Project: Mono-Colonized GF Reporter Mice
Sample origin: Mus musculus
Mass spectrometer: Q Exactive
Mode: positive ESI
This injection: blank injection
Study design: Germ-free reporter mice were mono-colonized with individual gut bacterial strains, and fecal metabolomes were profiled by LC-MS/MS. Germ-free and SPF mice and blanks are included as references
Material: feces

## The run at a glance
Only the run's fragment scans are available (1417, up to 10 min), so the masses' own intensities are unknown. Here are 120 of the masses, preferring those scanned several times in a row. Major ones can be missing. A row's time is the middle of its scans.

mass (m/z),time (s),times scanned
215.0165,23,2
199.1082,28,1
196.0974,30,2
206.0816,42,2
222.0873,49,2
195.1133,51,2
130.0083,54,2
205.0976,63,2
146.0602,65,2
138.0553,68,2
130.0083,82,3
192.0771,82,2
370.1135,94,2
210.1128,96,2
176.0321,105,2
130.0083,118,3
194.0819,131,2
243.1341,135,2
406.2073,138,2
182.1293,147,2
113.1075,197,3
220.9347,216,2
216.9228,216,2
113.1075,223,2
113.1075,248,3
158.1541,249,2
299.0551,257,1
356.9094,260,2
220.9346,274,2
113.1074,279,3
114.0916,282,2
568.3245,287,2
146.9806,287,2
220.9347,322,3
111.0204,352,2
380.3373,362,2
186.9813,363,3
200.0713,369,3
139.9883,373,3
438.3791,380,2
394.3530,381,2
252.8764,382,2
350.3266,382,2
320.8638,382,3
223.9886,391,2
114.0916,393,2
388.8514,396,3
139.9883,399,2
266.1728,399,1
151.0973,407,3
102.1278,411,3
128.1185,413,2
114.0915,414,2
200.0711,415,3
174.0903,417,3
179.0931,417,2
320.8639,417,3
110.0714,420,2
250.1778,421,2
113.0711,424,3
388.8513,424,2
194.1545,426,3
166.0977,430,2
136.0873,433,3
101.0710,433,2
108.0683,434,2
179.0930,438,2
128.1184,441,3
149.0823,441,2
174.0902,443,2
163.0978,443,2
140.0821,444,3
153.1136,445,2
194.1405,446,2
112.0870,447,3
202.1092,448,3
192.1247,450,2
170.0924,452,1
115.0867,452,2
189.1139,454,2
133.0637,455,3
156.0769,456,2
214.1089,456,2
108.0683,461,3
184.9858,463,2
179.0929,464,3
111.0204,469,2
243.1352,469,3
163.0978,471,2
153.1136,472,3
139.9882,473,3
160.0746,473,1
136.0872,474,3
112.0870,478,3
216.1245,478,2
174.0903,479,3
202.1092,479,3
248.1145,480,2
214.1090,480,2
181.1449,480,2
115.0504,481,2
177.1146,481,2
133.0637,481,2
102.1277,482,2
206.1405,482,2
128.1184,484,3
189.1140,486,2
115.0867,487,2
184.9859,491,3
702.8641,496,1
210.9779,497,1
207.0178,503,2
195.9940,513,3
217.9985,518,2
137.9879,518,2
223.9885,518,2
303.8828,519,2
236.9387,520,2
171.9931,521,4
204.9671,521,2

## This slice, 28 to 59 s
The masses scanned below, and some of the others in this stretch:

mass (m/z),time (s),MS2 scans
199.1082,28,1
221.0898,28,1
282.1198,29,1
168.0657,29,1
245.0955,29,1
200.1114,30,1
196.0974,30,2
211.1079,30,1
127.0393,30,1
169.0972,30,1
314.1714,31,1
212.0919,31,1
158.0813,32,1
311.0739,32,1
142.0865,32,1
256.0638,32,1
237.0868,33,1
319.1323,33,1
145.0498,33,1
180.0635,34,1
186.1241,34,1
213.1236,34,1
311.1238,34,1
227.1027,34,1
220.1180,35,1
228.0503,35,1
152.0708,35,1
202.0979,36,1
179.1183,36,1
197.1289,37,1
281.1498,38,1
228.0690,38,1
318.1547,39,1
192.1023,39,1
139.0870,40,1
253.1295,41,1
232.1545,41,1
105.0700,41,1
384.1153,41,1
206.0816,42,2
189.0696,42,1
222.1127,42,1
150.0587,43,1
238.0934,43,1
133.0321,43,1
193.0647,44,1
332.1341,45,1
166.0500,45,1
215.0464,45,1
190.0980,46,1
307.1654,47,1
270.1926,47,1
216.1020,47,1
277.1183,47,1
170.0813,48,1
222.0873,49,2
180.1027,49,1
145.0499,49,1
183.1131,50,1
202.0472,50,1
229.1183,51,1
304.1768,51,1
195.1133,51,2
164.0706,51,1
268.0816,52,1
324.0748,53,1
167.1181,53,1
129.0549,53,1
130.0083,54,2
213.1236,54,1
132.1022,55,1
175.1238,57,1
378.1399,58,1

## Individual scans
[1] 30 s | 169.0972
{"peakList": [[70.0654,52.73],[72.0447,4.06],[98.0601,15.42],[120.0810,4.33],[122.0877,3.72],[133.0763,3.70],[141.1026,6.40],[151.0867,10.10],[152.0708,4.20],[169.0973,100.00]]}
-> Tentatively Cyclo(-Ala-Pro), CC1N=C(O)C2CCCN2C1=O (C8H12N2O2, [M+H]+). (p = 0.69).
Peaks: m/z 70.0654 C4H8N+ loss of C4H5NO2; m/z 72.0447 C3H6NO+ loss of C5H7NO; m/z 98.0601 C5H8NO+ loss of C3H5NO; m/z 133.0763 C8H9N2+ loss of 2 H2O; m/z 141.1026 C7H13N2O+ loss of CO; m/z 151.0867 C8H11N2O+ loss of H2O; m/z 152.0708 C8H10NO2+ loss of NH3; m/z 169.0973 C8H13N2O2+ (precursor)
Ranked candidates for C8H12N2O2 [M+H]+: Cyclo(-Ala-Pro), CC1N=C(O)C2CCCN2C1=O 0.69; not listed 0.31

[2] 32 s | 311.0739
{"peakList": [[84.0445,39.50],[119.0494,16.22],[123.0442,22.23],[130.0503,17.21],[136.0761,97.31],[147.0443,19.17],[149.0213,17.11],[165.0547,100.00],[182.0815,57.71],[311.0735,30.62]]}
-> Ion formula probably C12H16NaO8+. Some main peaks are unassigned, so the spectrum may be mixed.

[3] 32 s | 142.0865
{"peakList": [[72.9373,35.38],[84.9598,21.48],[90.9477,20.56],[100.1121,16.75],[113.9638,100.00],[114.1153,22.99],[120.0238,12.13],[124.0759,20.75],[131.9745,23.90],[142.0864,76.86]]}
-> Ion formula probably C7H12NO2+. Some main peaks are unassigned, so the spectrum may be mixed.

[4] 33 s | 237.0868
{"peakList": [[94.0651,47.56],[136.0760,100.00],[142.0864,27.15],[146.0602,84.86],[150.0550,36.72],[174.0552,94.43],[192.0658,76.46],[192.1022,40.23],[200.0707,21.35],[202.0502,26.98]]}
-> C11H12N2O4, [M+H]+: Formylkynurenine or an isomer (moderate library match). NC(CC(=O)c1ccccc1NC=O)C(=O)O.
Peaks: m/z 94.0651 C6H8N+; m/z 136.0760 C8H10NO+; m/z 146.0602 C9H8NO+ loss of C2H5NO3; m/z 150.0550 C8H8NO2+ loss of C3H5NO2; m/z 174.0552 C10H8NO2+ loss of CH5NO2; m/z 192.0658 C10H10NO3+ loss of CH3NO; m/z 202.0502 C11H8NO3+ loss of H2O + NH3

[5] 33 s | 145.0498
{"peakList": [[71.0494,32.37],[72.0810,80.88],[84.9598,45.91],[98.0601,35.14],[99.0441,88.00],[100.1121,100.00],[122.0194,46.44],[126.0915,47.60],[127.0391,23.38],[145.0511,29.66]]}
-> Precursor loses H2O to 127.0391, CH2O2 to 99.0441, C2H2O3 to 71.0494. Low-mass fragments fit 127.0391 C6H7O3+, 99.0441 C5H7O2+, 71.0494 C4H7O+.

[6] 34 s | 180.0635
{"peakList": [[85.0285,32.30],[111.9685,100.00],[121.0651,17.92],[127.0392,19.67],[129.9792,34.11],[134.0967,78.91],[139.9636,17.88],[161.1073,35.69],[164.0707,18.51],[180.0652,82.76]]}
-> Low-mass fragments fit 127.0392 C6H7O3+, 85.0285 C4H5O2+.

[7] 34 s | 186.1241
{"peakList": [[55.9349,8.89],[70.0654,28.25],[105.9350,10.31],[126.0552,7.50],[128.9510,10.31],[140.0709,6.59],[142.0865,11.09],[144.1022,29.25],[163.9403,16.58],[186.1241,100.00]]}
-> Comes out with scan 1, and the two masses fit one molecule, C8H12N2O2, as [M+H]+ there and [M+NH4]+ here. That would make the ion C8H16N3O2+.
Peaks: m/z 70.0654 C4H8N+; m/z 126.0552 C6H8NO2+ loss of C2H8N2; m/z 140.0709 C7H10NO2+ loss of CH6N2; m/z 142.0865 C7H12NO2+ loss of CH4N2; m/z 144.1022 C7H14NO2+ loss of CH2N2; m/z 186.1241 C8H16N3O2+ (precursor)

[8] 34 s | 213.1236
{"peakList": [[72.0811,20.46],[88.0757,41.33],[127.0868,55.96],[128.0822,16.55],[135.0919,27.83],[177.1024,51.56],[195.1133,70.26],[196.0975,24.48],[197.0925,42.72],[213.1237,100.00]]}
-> Ion C10H17N2O3+, likely [M+H]+ of C10H16N2O3; structure open. (p = 0.82).
Peaks: m/z 72.0811 C4H10N+; m/z 88.0757 C4H10NO+; m/z 127.0868 C6H11N2O+ loss of C4H6O2; m/z 135.0919 C8H11N2+ loss of C2H6O3; m/z 177.1024 C10H13N2O+ loss of 2 H2O; m/z 195.1133 C10H15N2O2+ loss of H2O; m/z 196.0975 C10H14NO3+ loss of NH3; m/z 197.0925 C9H13N2O3+ loss of CH4; m/z 213.1237 C10H17N2O3+ (precursor)
Ranked candidates for C10H16N2O3 [M+H]+: 4-hydroxy-3-(morpholine-4-carboximidoyl)pent-3-en-2-one, CC(=O)C(C(=N)N1CCOCC1)=C(C)O 0.06; NCCCC(NCc1ccco1)C(=O)O 0.05; not listed 0.89

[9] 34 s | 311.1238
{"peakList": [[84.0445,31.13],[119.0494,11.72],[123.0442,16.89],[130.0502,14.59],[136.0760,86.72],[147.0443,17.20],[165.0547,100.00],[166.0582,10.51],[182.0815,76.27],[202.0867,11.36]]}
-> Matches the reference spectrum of Glutamyltyrosine. Formula C14H18N2O6, ion [M+H]+, structure NC(CCC(=O)NC(Cc1ccc(O)cc1)C(=O)O)C(=O)O.
Peaks: m/z 84.0445 C4H6NO+; m/z 119.0494 C8H7O+; m/z 123.0442 C7H7O2+; m/z 130.0502 C5H8NO3+ (*C(=O)CCC(N)C(=O)O); m/z 136.0760 C8H10NO+ tyrosine immonium; m/z 147.0443 C9H7O2+; m/z 165.0547 C9H9O3+ (*C(Cc1ccc(O)cc1)C(=O)O); m/z 182.0815 C9H12NO3+ (*NC(Cc1ccc(O)cc1)C(=O)O); m/z 202.0867 C12H12NO2+

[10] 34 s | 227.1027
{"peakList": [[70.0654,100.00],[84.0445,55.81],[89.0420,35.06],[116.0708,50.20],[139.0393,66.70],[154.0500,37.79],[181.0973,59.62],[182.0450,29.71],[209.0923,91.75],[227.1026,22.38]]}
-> Ion C10H15N2O4+, likely [M+H]+ of C10H14N2O4; structure open. (p = 0.94).
Peaks: m/z 70.0654 C4H8N+; m/z 84.0445 C4H6NO+; m/z 116.0708 C5H10NO2+; m/z 139.0393 C7H7O3+ loss of C3H8N2O; m/z 154.0500 C7H8NO3+ loss of C3H7NO; m/z 181.0973 C9H13N2O2+ loss of CH2O2; m/z 182.0450 C8H8NO4+ loss of C2H7N; m/z 209.0923 C10H13N2O3+ loss of H2O; m/z 227.1026 C10H15N2O4+ (precursor)

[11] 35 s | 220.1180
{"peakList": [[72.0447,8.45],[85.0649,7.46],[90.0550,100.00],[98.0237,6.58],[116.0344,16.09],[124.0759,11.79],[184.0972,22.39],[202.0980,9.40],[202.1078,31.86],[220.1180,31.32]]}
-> Level 2: pantothenic acid | C9H17NO5 | [M+H]+ | CC(C)(CO)C(O)C(=O)NCCC(=O)O.
Peaks: m/z 72.0447 C3H6NO+; m/z 85.0649 C5H9O+; m/z 90.0550 C3H8NO2+; m/z 98.0237 C4H4NO2+; m/z 116.0344 C4H6NO3+ (*C(=O)NCCC(=O)O); m/z 124.0759 C7H10NO+; m/z 184.0972 C9H14NO3+ loss of 2 H2O; m/z 202.1078 C9H16NO4+ loss of H2O; m/z 220.1180 C9H18NO5+ (precursor)

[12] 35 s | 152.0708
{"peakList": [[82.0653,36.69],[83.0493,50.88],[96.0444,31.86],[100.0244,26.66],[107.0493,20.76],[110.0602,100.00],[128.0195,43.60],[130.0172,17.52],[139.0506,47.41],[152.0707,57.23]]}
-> Ion formula C8H10NO2+; adduct and structure open. (p = 0.99).
Peaks: m/z 82.0653 C5H8N+ loss of C3H2O2; m/z 83.0493 C5H7O+ loss of C3H3NO; m/z 96.0444 C5H6NO+ loss of C3H4O; m/z 107.0493 C7H7O+ loss of CH3NO; m/z 110.0602 C6H8NO+ loss of C2H2O; m/z 152.0707 C8H10NO2+ (precursor)
Ranked candidates for C8H9NO2 [M+H]+: Acetaminophen, CC(=O)Nc1ccc(O)cc1 0.18; N-[(E)-2-(furan-3-yl)ethenyl]acetamide, CC(=O)NC=Cc1ccoc1 0.09; not listed 0.73

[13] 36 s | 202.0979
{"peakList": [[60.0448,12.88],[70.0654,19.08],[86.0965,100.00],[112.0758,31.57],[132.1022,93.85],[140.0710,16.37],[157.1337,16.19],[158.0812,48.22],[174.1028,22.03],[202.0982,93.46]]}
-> Precursor loses CO to 174.1028. Low-mass fragments fit 174.1028 C10H12N3+, 112.0758 C6H10NO+, 86.0965 C5H12N+, 70.0654 C4H8N+, 60.0448 C2H6NO+.

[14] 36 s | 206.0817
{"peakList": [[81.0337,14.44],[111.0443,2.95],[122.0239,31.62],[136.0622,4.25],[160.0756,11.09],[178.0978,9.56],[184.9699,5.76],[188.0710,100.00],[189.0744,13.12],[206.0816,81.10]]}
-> Ion formula C11H12NO3+; adduct and structure open. (p = 1.00).
Peaks: m/z 81.0337 C5H5O+; m/z 122.0239 C6H4NO2+ loss of C5H8O; m/z 160.0756 C10H10NO+ loss of CH2O2; m/z 188.0710 C11H10NO2+ loss of H2O; m/z 206.0816 C11H12NO3+ (precursor)

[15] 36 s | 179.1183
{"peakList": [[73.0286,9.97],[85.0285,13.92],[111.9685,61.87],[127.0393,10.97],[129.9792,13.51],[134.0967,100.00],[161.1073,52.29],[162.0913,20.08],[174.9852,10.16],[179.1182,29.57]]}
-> Ion formula probably C10H15N2O+. Another ion of the same compound would help confirm this. (p = 0.80).
Peaks: m/z 134.0967 C9H12N+ loss of CH3NO; m/z 161.1073 C10H13N2+ loss of H2O; m/z 162.0913 C10H12NO+ loss of NH3; m/z 179.1182 C10H15N2O+ (precursor)

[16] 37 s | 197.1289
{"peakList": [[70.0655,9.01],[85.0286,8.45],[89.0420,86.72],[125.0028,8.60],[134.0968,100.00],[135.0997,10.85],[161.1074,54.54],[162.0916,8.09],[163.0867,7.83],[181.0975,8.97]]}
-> Ion formula probably C10H17N2O2+. (p = 0.82).
Peaks: m/z 70.0655 C4H8N+; m/z 85.0286 C4H5O2+; m/z 134.0968 C9H12N+ loss of CH5NO2; m/z 161.1074 C10H13N2+ loss of 2 H2O; m/z 162.0916 C10H12NO+ loss of H2O + NH3; m/z 163.0867 C9H11N2O+; m/z 181.0975 C9H13N2O2+ loss of CH4
Ranked candidates: fusaric acid, CCCCc1ccc(C(=O)O)nc1 as [M+NH4]+ 0.08; Amyclenomycin, NC1C=CC(CCC(N)C(=O)O)C=C1 as [M+H]+ 0.05; not listed 0.87

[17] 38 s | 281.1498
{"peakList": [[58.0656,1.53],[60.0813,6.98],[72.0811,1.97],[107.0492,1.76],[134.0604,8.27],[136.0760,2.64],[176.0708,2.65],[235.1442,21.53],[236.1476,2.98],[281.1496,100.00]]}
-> Ion formula probably C14H21N2O4+. (p = 0.90).
Peaks: m/z 58.0656 C3H8N+; m/z 60.0813 C3H10N+; m/z 72.0811 C4H10N+; m/z 107.0492 C7H7O+; m/z 134.0604 C8H8NO+; m/z 136.0760 C8H10NO+; m/z 176.0708 C10H10NO2+; m/z 235.1442 C13H19N2O2+ loss of CH2O2; m/z 281.1496 C14H21N2O4+ (precursor)
Ranked candidates for C14H20N2O4 [M+H]+: CCC(C)C(N=Cc1c(CO)cnc(C)c1O)C(=O)O 0.16; Val-Tyr, CC(C)C(N)C(=O)NC(Cc1ccc(O)cc1)C(=O)O 0.03; not listed 0.81

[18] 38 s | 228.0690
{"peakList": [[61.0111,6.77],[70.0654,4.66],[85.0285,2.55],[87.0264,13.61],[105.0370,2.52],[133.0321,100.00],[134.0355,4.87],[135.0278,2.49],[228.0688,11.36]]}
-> Ion formula probably C10H14NO3S+. (p = 0.70).
Peaks: m/z 61.0111 C2H5S+; m/z 70.0654 C4H8N+; m/z 87.0264 C4H7S+; m/z 133.0321 C5H9O2S+ loss of C5H5NO; m/z 228.0688 C10H14NO3S+ (precursor)
Ranked candidates for C10H14NO3S [M]+: CSCCC(C(=O)O)[n+]1cccc(O)c1 (in silico) 0.17; not listed 0.83

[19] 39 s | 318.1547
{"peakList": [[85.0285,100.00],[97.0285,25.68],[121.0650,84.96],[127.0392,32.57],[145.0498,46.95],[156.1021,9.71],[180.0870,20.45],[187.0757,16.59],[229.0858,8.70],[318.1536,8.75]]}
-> Ion formula C14H24NO7+; adduct and structure open. (p = 1.00).
Peaks: m/z 85.0285 C4H5O2+; m/z 97.0285 C5H5O2+; m/z 121.0650 C8H9O+; m/z 127.0392 C6H7O3+; m/z 145.0498 C6H9O4+; m/z 156.1021 C8H14NO2+; m/z 180.0870 C6H14NO5+; m/z 187.0757 C12H11O2+; m/z 229.0858 C14H13O3+; m/z 318.1536 C14H24NO7+ (precursor)

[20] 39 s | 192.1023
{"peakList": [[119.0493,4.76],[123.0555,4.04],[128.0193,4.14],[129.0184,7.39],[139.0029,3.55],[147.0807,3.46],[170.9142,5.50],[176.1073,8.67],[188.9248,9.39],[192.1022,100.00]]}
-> Ion formula probably C11H14NO2+. This spectrum alone may not be enough to confirm it.

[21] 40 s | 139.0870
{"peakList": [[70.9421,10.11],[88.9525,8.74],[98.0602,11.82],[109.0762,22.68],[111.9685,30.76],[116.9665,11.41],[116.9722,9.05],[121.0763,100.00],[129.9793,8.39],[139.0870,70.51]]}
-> Ion C7H11N2O+, likely [M+H]+ of C7H10N2O; structure open. (p = 0.84).
Peaks: m/z 98.0602 C5H8NO+ loss of C2H3N; m/z 109.0762 C6H9N2+ loss of CH2O; m/z 121.0763 C7H9N2+ loss of H2O; m/z 139.0870 C7H11N2O+ (precursor)
Ranked candidates for C7H10N2O [M+H]+: 3-(2-methyl-1H-imidazol-5-yl)prop-2-en-1-ol, Cc1ncc(C=CCO)[nH]1 0.08; 3-(5-methyl-1H-imidazol-4-yl)prop-2-en-1-ol, Cc1[nH]cnc1C=CCO 0.07; not listed 0.85

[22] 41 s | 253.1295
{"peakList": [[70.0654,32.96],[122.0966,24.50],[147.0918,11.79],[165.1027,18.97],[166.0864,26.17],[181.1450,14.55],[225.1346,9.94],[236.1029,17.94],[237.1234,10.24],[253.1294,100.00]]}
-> Ion C11H17N4O3+, likely [M+H]+ of C11H16N4O3; structure open. (p = 0.77).
Peaks: m/z 70.0654 C4H8N+; m/z 122.0966 C8H12N+; m/z 147.0918 C9H11N2+; m/z 165.1027 C9H13N2O+ loss of C2H4N2O2; m/z 166.0864 C9H12NO2+ loss of C2H5N3O; m/z 181.1450 C9H17N4+ loss of C2O3; m/z 225.1346 C10H17N4O2+ loss of CO; m/z 236.1029 C11H14N3O3+ loss of NH3; m/z 253.1294 C11H17N4O3+ (precursor)

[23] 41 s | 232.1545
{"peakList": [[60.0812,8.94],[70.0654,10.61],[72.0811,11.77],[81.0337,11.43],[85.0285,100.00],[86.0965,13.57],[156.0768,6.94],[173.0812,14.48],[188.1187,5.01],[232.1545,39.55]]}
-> Lipid: CAR 4:0 (C11H21NO4, [M+H]+).
Peaks: m/z 60.0812 C3H10N+; m/z 70.0654 C4H8N+; m/z 72.0811 C4H10N+; m/z 81.0337 C5H5O+; m/z 85.0285 C4H5O2+; m/z 86.0965 C5H12N+; m/z 173.0812 C8H13O4+ loss of C3H9N; m/z 232.1545 C11H22NO4+ (precursor)

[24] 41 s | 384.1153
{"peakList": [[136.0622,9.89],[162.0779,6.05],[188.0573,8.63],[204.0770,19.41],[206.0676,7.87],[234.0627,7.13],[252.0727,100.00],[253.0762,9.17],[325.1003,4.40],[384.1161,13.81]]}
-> Tentative: S-N6-succinyladenosine (C14H17N5O8, [M+H]+), O=C(O)CC(Nc1ncnc2c1ncn2C1OC(CO)C(O)C1O)C(=O)O, or a close isomer.
Peaks: m/z 136.0622 C5H6N5+; m/z 162.0779 C7H8N5+; m/z 188.0573 C8H6N5O+; m/z 206.0676 C8H8N5O2+; m/z 234.0627 C9H8N5O3+; m/z 252.0727 C9H10N5O4+; m/z 384.1161 C14H18N5O8+ (precursor)

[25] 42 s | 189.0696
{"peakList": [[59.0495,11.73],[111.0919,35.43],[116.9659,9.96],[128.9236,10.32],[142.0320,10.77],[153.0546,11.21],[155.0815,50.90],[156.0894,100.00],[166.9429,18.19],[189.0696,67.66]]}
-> Ion formula probably C7H13N2O2S+. (p = 0.57).
Peaks: m/z 59.0495 C3H7O+; m/z 111.0919 C6H11N2+ loss of CH2O2S; m/z 142.0320 C6H8NOS+ loss of CH5NO; m/z 155.0815 C7H11N2O2+ loss of H2S; m/z 189.0696 C7H13N2O2S+ (precursor)

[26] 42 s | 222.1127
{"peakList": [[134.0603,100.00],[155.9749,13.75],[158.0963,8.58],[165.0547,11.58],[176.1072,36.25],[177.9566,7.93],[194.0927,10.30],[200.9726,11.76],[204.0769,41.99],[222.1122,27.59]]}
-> Ion C12H16NO3+, likely [M+H]+ of C12H15NO3; structure open. (p = 0.94).
Peaks: m/z 134.0603 C8H8NO+ loss of C4H8O2; m/z 158.0963 C11H12N+ loss of CH2O2 + H2O; m/z 165.0547 C9H9O3+ loss of C3H7N; m/z 176.1072 C11H14NO+ loss of CH2O2; m/z 222.1122 C12H16NO3+ (precursor)

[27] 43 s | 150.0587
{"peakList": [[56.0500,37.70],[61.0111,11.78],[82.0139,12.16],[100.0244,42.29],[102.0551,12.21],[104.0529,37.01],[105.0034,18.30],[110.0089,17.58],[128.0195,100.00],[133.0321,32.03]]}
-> Ion formula C5H12NO2S+; adduct and structure open. May be an in-source fragment. Some main peaks are unassigned, so the spectrum may be mixed.

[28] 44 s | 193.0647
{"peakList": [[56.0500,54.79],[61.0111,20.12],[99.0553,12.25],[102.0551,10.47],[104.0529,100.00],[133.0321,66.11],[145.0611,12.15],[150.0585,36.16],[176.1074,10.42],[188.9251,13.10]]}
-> Tentatively N-carbamyl-methionine, CSCCC(NC(N)=O)C(=O)O (C6H12N2O3S, [M+H]+). (p = 0.70).
Peaks: m/z 56.0500 C3H6N+; m/z 61.0111 C2H5S+; m/z 99.0553 C4H7N2O+ loss of C2H6O2S; m/z 102.0551 C4H8NO2+ loss of C2H5NOS; m/z 104.0529 C4H10NS+ loss of C2H3NO3; m/z 133.0321 C5H9O2S+ loss of CH4N2O; m/z 145.0611 C5H9N2O3+ loss of CH4S; m/z 150.0585 C5H12NO2S+ loss of HNCO
Ranked candidates for C6H12N2O3S [M+H]+: N-carbamyl-methionine, CSCCC(NC(N)=O)C(=O)O 0.70; not listed 0.30

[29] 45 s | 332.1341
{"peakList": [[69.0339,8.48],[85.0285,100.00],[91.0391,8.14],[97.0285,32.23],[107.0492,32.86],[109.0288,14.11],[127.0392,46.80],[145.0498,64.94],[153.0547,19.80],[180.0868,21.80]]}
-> Ion formula C14H22NO8+; adduct and structure open. (p = 1.00). Likely class: Organooxygen compounds.
Peaks: m/z 69.0339 C4H5O+; m/z 85.0285 C4H5O2+; m/z 91.0391 C3H7O3+; m/z 97.0285 C5H5O2+; m/z 107.0492 C7H7O+; m/z 109.0288 C6H5O2+; m/z 127.0392 C6H7O3+; m/z 145.0498 C6H9O4+; m/z 153.0547 C8H9O3+; m/z 180.0868 C6H14NO5+

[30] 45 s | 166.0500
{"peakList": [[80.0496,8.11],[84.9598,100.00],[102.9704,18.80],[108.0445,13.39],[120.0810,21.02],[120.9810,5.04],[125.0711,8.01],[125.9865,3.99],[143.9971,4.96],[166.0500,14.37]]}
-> Ion formula probably C8H8NO3+. This spectrum alone may not be enough to confirm it. Some main peaks are unassigned, so the spectrum may be mixed.

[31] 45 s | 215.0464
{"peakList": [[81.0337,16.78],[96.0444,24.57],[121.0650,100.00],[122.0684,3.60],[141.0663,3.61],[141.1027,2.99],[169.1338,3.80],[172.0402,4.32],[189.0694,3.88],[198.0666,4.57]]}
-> Elutes with scan 28, and the two masses fit one molecule, C6H12N2O3S, as [M+H]+ there and [M+Na]+ here. That would make the ion C6H12N2NaO3S+.

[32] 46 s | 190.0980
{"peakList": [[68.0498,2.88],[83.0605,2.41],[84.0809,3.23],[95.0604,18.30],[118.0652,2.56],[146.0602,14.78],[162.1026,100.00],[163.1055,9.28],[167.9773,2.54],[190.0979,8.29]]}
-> Ion formula probably C10H12N3O+. This spectrum alone may not be enough to confirm it. (p = 0.84).
Peaks: m/z 95.0604 C5H7N2+ loss of C5H5NO; m/z 146.0602 C9H8NO+ loss of CH4N2; m/z 162.1026 C9H12N3+ loss of CO; m/z 190.0979 C10H12N3O+ (precursor)

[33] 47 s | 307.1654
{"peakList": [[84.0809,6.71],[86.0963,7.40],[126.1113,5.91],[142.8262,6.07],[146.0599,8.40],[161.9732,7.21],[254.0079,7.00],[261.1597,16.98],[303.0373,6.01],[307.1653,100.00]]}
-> Ion formula C16H23N2O4+; adduct and structure open. (p = 0.91).
Peaks: m/z 84.0809 C5H10N+; m/z 86.0963 C5H12N+; m/z 146.0599 C9H8NO+; m/z 261.1597 C15H21N2O2+ loss of CH2O2; m/z 307.1653 C16H23N2O4+ (precursor)

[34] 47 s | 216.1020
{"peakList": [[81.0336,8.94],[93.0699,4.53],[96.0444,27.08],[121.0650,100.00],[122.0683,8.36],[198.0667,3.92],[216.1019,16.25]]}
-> Ion C13H14NO2+, likely [M+H]+ of C13H13NO2; structure open. (p = 0.79).
Peaks: m/z 81.0336 C5H5O+; m/z 93.0699 C7H9+; m/z 96.0444 C5H6NO+; m/z 121.0650 C8H9O+ loss of C5H5NO; m/z 216.1019 C13H14NO2+ (precursor)

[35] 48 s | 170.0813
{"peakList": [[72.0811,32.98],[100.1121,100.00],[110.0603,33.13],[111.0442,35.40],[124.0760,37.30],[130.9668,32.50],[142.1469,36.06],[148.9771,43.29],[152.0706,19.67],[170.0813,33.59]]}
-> Ion C8H12NO3+, likely [M+H]+ of C8H11NO3; structure open.

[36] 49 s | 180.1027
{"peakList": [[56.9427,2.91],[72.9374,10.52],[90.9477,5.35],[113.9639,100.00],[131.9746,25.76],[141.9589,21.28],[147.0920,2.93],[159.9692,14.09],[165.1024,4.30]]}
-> Reads as inorganic or metal-containing ion. (p = 0.80)

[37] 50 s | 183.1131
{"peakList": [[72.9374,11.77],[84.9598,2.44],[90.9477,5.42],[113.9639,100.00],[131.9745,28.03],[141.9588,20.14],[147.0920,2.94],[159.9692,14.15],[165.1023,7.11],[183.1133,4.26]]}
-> Ion formula C9H15N2O2+; adduct and structure open. May be an in-source fragment. Some main peaks are unassigned, so the spectrum may be mixed.

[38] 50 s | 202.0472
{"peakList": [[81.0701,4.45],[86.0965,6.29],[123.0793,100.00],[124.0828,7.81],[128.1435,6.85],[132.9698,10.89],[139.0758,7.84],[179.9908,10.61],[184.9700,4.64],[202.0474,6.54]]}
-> No confident match or formula.

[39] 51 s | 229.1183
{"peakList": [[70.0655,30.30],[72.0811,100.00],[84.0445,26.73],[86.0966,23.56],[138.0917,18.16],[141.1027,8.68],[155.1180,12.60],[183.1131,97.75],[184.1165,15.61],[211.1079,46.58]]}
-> Ion C10H17N2O4+, likely [M+H]+ of C10H16N2O4; structure open. (p = 0.95).
Peaks: m/z 70.0655 C4H8N+; m/z 72.0811 C4H10N+; m/z 84.0445 C4H6NO+; m/z 86.0966 C5H12N+; m/z 138.0917 C8H12NO+ loss of C2H5NO3; m/z 141.1027 C7H13N2O+ loss of C3H4O3; m/z 155.1180 C8H15N2O+ loss of C2H2O3; m/z 183.1131 C9H15N2O2+ loss of CH2O2; m/z 211.1079 C10H15N2O3+ loss of H2O
Ranked candidates for C10H16N2O4 [M+H]+: 3-(3,6-dioxo-5-propan-2-ylpiperazin-2-yl)propanoic acid, CC(C)C1NC(=O)C(CCC(=O)O)NC1=O 0.48; Pyroglutamylvaline, CC(C)C(NC(=O)C1CCC(=O)N1)C(=O)O 0.08; not listed 0.44

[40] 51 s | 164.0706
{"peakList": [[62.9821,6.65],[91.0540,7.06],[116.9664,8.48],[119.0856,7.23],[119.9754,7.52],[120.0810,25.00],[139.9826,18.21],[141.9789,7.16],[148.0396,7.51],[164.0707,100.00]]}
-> Ion C9H10NO2+, likely [M+H]+ of C9H9NO2; structure open.

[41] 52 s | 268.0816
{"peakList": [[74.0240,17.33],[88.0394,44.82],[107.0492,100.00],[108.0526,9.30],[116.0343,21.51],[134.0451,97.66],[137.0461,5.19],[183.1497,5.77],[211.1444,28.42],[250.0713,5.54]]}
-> Ion C12H14NO6+, likely [M+H]+ of C12H13NO6; structure open. (p = 0.98).
Peaks: m/z 74.0240 C2H4NO2+; m/z 88.0394 C3H6NO2+; m/z 107.0492 C7H7O+; m/z 116.0343 C4H6NO3+; m/z 134.0451 C4H8NO4+; m/z 250.0713 C12H12NO5+ loss of H2O
Ranked candidates for C12H13NO6 [M+H]+: 2-[[2-(4-hydroxyphenyl)acetyl]amino]butanedioic acid, O=C(O)CC(NC(=O)Cc1ccc(O)cc1)C(=O)O (in silico) 0.21; not listed 0.79

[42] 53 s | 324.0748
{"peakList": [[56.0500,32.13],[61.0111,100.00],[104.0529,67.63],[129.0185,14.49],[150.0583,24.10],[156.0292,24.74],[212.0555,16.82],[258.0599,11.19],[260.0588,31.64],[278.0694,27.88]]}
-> Ion formula C11H18NO8S+; adduct and structure open. (p = 1.00).
Peaks: m/z 56.0500 C3H6N+; m/z 61.0111 C2H5S+; m/z 104.0529 C4H10NS+; m/z 129.0185 C5H5O4+; m/z 150.0583 C5H12NO2S+; m/z 156.0292 C6H6NO4+; m/z 212.0555 C9H10NO5+; m/z 258.0599 C10H12NO7+; m/z 260.0588 C10H14NO5S+ loss of CH2O2 + H2O; m/z 278.0694 C10H16NO6S+ loss of CH2O2

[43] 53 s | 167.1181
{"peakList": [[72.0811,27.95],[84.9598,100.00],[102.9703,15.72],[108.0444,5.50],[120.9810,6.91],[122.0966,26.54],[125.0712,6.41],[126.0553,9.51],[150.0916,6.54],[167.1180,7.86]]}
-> Ion formula probably C9H15N2O+. Some main peaks are unassigned, so the spectrum may be mixed.

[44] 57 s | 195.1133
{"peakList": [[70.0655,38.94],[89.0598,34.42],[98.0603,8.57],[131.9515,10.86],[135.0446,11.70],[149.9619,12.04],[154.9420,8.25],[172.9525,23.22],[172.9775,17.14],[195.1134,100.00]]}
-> Ion formula probably C10H15N2O2+. (p = 0.55).
Peaks: m/z 70.0655 C4H8N+; m/z 98.0603 C5H8NO+ loss of C5H7NO; m/z 135.0446 C8H7O2+ loss of C2H8N2; m/z 195.1134 C10H15N2O2+ (precursor)
Ranked candidates for C10H14N2O2 [M+H]+: O=C1C2CCCN2C(=O)C2CCCN12 0.22; not listed 0.78

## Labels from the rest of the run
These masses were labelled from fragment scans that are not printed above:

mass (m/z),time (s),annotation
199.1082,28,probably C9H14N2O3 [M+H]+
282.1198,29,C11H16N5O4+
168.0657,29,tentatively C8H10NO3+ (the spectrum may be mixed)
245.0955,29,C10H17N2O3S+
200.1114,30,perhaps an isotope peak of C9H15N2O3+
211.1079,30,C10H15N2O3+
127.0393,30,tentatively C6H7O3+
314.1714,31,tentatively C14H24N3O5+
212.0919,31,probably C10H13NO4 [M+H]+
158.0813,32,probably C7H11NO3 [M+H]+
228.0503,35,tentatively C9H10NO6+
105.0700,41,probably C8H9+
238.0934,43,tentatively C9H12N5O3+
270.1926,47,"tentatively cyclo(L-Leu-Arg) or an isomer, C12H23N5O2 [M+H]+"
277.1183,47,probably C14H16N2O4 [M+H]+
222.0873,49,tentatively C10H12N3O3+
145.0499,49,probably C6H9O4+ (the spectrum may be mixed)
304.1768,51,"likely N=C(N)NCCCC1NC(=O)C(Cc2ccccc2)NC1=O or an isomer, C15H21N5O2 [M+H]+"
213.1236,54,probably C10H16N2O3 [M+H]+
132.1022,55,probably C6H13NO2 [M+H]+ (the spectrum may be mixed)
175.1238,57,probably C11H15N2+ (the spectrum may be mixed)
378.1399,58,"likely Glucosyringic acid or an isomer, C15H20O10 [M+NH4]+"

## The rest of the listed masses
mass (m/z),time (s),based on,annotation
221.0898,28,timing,probably [M+Na]+ of the molecule that gives 199.1082 (C9H14N2O3)
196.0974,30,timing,probably [M+H-NH3]+ of the molecule that gives 213.1236 (C10H16N2O3)
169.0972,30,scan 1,"tentatively Cyclo(-Ala-Pro), C8H12N2O2 [M+H]+"
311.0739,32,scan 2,tentatively C12H16NaO8+ (the spectrum may be mixed)
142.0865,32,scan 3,tentatively C7H12NO2+ (the spectrum may be mixed)
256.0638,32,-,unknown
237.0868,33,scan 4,"tentatively Formylkynurenine or an isomer, C11H12N2O4 [M+H]+"
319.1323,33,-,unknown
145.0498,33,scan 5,unknown
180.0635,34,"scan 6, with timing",probably [M+Na]+ of the molecule that gives 158.0813 (C7H11NO3)
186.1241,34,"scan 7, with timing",probably [M+NH4]+ of the molecule that gives 169.0972 (tentatively Cyclo(-Ala-Pro))
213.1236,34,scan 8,probably C10H16N2O3 [M+H]+
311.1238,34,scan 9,"putatively Glutamyltyrosine, C14H18N2O6 [M+H]+"
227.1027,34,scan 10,probably C10H14N2O4 [M+H]+
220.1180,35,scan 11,"putatively pantothenic acid, C9H17NO5 [M+H]+"
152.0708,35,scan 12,C8H10NO2+
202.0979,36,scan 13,unknown
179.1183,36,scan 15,tentatively C10H15N2O+
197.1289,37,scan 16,tentatively C10H17N2O2+
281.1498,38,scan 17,tentatively C14H21N2O4+
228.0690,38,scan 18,tentatively C10H14NO3S+
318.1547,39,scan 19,C14H24NO7+
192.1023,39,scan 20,tentatively C11H14NO2+
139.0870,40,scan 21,probably C7H10N2O [M+H]+
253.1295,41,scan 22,probably C11H16N4O3 [M+H]+
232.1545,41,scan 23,"CAR 4:0, C11H21NO4 [M+H]+"
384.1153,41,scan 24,"tentatively S-N6-succinyladenosine or an isomer, C14H17N5O8 [M+H]+"
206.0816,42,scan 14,C11H12NO3+
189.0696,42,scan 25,tentatively C7H13N2O2S+
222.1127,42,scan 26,probably C12H15NO3 [M+H]+
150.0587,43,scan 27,probably C5H12NO2S+ (the spectrum may be mixed)
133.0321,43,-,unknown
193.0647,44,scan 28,"tentatively N-carbamyl-methionine, C6H12N2O3S [M+H]+"
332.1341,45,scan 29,C14H22NO8+
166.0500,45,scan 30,tentatively C8H8NO3+ (the spectrum may be mixed)
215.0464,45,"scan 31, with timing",probably [M+Na]+ of the molecule that gives 193.0647 (tentatively N-carbamyl-methionine)
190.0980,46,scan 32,tentatively C10H12N3O+
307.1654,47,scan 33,C16H23N2O4+
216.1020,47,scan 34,probably C13H13NO2 [M+H]+
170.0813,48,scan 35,probably C8H11NO3 [M+H]+
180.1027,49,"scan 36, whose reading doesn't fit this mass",unknown
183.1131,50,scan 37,probably C9H15N2O2+ (the spectrum may be mixed)
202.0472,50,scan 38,unknown
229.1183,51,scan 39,probably C10H16N2O4 [M+H]+
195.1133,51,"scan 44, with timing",probably [M+H-H2O]+ of the molecule that gives 213.1236 (C10H16N2O3)
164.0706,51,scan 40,probably C9H9NO2 [M+H]+
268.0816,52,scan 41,probably C12H13NO6 [M+H]+
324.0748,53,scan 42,C11H18NO8S+
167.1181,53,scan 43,tentatively C9H15N2O+ (the spectrum may be mixed)
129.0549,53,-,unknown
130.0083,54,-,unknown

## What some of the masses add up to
- At 28 s, 2 masses probably come from one molecule, C9H14N2O3: 199.1082 [M+H]+ and 221.0898 [M+Na]+.
- At 30 s, 2 masses probably come from one molecule, tentatively Cyclo(-Ala-Pro) (C8H12N2O2): 169.0972 [M+H]+ and 186.1241 [M+NH4]+.
- At 32 s, 2 masses probably come from one molecule, C7H11NO3: 158.0813 [M+H]+ and 180.0635 [M+Na]+.
- At 34 s, 2 masses probably come from one molecule, C10H16N2O3: 213.1236 [M+H]+ and 196.0974 [M+H-NH3]+.
- At 44 s, 2 masses probably come from one molecule, tentatively N-carbamyl-methionine (C6H12N2O3S): 193.0647 [M+H]+ and 215.0464 [M+Na]+.
- At 54 s, 2 masses probably come from one molecule, C10H16N2O3: 213.1236 [M+H]+ and 195.1133 [M+H-H2O]+.